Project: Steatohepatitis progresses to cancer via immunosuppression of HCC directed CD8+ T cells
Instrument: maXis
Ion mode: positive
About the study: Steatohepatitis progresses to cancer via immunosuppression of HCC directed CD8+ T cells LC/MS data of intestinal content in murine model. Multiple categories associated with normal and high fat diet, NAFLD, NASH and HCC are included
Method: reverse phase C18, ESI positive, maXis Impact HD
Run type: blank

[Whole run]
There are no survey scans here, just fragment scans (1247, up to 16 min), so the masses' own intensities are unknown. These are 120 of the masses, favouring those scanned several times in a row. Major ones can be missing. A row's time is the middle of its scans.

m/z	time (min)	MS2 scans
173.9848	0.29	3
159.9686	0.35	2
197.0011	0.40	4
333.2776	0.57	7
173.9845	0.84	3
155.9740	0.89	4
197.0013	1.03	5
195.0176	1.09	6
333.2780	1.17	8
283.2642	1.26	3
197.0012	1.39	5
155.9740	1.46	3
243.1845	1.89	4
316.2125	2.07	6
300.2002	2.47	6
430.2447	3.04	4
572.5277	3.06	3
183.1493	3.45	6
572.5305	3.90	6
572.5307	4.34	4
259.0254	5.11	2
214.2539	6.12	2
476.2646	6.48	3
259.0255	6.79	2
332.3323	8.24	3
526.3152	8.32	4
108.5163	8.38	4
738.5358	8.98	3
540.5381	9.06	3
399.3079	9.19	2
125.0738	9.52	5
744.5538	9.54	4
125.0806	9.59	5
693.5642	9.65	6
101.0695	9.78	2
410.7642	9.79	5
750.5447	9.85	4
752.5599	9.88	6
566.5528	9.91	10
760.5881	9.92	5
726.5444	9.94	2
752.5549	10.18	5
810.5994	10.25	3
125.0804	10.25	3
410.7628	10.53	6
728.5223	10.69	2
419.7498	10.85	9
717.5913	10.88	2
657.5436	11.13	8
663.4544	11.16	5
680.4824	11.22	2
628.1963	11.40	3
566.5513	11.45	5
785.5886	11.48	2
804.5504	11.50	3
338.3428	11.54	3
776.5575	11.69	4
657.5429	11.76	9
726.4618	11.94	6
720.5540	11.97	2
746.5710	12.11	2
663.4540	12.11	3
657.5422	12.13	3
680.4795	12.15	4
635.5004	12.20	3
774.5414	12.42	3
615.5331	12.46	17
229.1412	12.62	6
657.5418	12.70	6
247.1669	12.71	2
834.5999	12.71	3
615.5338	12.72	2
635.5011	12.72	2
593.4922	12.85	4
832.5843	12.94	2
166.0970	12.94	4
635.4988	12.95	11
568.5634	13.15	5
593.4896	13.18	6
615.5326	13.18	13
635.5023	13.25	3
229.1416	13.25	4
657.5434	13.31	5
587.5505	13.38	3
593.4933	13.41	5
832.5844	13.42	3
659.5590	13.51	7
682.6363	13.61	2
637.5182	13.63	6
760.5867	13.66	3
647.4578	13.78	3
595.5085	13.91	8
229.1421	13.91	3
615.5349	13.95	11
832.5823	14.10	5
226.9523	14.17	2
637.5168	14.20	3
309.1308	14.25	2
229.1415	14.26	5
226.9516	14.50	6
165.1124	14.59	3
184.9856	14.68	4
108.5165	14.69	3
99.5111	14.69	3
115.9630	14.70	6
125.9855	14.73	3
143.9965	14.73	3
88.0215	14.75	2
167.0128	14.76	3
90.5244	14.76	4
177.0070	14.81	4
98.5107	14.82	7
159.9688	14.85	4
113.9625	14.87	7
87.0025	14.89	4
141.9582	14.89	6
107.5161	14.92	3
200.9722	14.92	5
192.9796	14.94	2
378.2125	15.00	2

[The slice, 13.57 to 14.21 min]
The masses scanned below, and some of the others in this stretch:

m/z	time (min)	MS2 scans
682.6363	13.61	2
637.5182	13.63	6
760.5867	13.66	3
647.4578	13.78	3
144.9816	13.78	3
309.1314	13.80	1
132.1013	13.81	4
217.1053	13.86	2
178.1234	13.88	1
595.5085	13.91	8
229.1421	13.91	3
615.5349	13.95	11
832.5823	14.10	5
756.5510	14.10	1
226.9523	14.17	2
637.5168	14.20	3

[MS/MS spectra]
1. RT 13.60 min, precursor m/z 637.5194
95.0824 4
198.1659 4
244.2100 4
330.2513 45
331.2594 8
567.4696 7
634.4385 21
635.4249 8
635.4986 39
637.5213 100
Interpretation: Best ion formula, uncertain: C40H70NaO4+. This ion alone may not settle the call.

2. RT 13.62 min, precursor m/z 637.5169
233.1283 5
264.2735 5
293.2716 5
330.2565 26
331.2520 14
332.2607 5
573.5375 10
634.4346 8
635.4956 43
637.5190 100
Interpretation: Best ion formula, uncertain: C40H70NaO4+. This ion alone may not settle the call.

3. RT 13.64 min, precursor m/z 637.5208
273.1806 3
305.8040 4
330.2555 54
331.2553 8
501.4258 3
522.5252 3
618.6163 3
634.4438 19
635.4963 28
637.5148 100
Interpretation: Best ion formula, uncertain: C40H70NaO4+. This ion alone may not settle the call.

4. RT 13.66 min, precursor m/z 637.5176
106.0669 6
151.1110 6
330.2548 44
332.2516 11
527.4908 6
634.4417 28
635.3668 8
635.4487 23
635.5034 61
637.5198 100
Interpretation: Best ion formula, uncertain: C40H70NaO4+. This ion alone may not settle the call.

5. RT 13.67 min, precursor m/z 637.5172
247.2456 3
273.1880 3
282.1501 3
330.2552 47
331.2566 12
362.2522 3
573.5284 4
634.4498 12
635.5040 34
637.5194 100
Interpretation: Best ion formula, uncertain: C40H70NaO4+. This ion alone may not settle the call.

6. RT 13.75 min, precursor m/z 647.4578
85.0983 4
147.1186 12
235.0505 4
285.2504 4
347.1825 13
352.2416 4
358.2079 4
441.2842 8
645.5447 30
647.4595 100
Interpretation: Best ion formula, uncertain: C42H64O3P+. This spectrum alone may not be enough to confirm it.

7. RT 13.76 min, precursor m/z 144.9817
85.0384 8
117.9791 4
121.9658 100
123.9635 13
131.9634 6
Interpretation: Reads as inorganic or metal-containing ion. Estimated probability 0.80.

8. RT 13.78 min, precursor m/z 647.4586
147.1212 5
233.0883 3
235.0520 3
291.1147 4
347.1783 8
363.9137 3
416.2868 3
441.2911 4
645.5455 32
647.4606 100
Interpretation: Best ion formula, uncertain: C42H64O3P+. This spectrum alone may not be enough to confirm it.

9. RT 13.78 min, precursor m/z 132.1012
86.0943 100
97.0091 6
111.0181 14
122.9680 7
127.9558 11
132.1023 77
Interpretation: Best ion formula, uncertain: C6H14NO2+.

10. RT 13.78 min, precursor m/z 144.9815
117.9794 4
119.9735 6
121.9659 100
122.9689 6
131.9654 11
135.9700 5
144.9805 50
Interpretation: Reads as inorganic or metal-containing ion. Estimated probability 0.80.

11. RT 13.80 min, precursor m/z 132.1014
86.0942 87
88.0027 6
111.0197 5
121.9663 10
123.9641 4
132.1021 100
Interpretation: The ion is C6H14NO2+. A better scan would help confirm this.

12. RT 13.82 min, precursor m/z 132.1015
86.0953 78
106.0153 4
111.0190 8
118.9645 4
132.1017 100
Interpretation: Tentatively Leucine, CC(C)CC(N)C(=O)O or a related isomer (C6H13NO2, [M+H]+). Estimated probability 0.64.
Peak formulas, by exact mass: m/z 86.0953 C5H12N+ loss of CH2O2 | m/z 132.1017 C6H14NO2+ precursor

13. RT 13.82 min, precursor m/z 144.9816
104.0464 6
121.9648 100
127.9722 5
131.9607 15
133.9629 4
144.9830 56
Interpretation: Reads as inorganic or metal-containing ion. Estimated probability 0.80.

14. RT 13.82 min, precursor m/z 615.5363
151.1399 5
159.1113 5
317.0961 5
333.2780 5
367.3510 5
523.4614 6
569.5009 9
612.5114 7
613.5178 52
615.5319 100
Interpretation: Best ion formula, uncertain: C40H71O4+. A better scan would help confirm this.

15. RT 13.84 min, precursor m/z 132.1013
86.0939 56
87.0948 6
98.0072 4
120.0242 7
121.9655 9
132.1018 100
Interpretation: Best ion formula, uncertain: C6H14NO2+.

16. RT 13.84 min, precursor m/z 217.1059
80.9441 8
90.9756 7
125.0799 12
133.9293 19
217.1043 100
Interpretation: Reads as inorganic or metal-containing ion. A better scan would help confirm this. Estimated probability 0.78.

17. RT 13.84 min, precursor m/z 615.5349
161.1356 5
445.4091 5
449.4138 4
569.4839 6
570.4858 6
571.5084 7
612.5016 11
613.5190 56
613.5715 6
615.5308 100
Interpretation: Best ion formula, uncertain: C40H71O4+. A better scan would help confirm this.

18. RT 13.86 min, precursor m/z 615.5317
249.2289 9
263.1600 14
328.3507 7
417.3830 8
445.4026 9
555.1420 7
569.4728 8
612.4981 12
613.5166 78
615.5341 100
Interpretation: Best ion formula, uncertain: C40H71O4+. A better scan would help confirm this.

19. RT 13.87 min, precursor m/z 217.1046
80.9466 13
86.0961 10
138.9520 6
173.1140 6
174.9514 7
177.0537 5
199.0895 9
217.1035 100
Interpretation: Reads as inorganic or metal-containing ion. A better scan would help confirm this. Estimated probability 0.78.

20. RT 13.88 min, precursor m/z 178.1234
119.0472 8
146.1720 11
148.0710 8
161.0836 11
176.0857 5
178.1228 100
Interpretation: Best ion formula, uncertain: C11H16NO+. A better scan would help confirm this.

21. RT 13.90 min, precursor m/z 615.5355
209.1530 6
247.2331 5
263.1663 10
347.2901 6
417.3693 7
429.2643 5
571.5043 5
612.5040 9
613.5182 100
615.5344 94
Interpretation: Best ion formula, uncertain: C40H71O4+. A better scan would help confirm this.

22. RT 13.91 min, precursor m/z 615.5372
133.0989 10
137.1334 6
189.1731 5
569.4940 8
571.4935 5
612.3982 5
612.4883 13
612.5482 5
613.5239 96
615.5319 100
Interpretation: Best ion formula, uncertain: C40H71O4+. A better scan would help confirm this.

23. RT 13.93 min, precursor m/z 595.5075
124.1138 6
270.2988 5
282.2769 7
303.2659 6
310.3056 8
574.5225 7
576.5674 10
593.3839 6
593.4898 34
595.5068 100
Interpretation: By mass alone: 124.1138 C8H14N+.

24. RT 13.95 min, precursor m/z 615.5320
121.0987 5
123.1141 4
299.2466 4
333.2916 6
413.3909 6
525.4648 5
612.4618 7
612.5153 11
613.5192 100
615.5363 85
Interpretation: Best ion formula, uncertain: C40H71O4+. A better scan would help confirm this.

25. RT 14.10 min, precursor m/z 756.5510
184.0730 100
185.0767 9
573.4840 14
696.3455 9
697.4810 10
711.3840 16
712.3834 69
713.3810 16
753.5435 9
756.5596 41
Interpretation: Likely the lipid PC 34:3 (C42H78NO8P, [M+H]+). Estimated probability 0.86.
Peak formulas, by exact mass: m/z 184.0730 C5H15NO4P+ | m/z 697.4810 C39H70O8P+ loss of C3H9N | m/z 756.5596 C42H79NO8P+ precursor

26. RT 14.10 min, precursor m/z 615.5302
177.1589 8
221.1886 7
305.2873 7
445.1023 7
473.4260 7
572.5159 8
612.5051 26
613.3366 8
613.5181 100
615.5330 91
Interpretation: Formula candidates: C35H71N2O6+ 0.17.

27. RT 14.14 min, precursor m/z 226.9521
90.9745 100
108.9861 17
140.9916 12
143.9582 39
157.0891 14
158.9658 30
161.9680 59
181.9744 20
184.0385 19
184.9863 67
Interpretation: Reads as salt cluster ion. A better scan would help confirm this. Estimated probability 0.78.

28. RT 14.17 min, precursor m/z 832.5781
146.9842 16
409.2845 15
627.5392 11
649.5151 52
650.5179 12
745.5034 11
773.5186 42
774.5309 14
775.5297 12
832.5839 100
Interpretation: Best ion formula, uncertain: C46H84NNaO8P+. A better scan would help confirm this.

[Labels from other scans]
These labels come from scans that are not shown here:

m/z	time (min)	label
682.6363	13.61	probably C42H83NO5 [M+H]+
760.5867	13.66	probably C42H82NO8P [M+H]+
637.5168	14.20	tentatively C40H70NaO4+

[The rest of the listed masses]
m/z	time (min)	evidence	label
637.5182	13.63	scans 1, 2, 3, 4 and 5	tentatively C40H70NaO4+
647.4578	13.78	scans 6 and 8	tentatively C42H64O3P+
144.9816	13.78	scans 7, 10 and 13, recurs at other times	probably an inorganic or metal-containing ion (perhaps background, or a peak's tail)
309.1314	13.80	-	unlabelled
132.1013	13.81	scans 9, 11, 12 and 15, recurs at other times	tentatively Leucine or an isomer, C6H13NO2 [M+H]+ (perhaps background, or a peak's tail)
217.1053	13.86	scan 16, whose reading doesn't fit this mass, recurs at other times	unlabelled (perhaps background, or a peak's tail)
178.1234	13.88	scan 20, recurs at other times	tentatively C11H16NO+ (perhaps background, or a peak's tail)
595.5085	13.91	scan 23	unlabelled
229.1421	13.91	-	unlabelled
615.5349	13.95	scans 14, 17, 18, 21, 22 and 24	tentatively C40H71O4+
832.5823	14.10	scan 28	tentatively C46H84NNaO8P+
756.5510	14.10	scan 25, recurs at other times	likely PC 34:3, C42H78NO8P [M+H]+ (perhaps background, or a peak's tail)
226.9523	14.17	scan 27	probably a salt cluster ion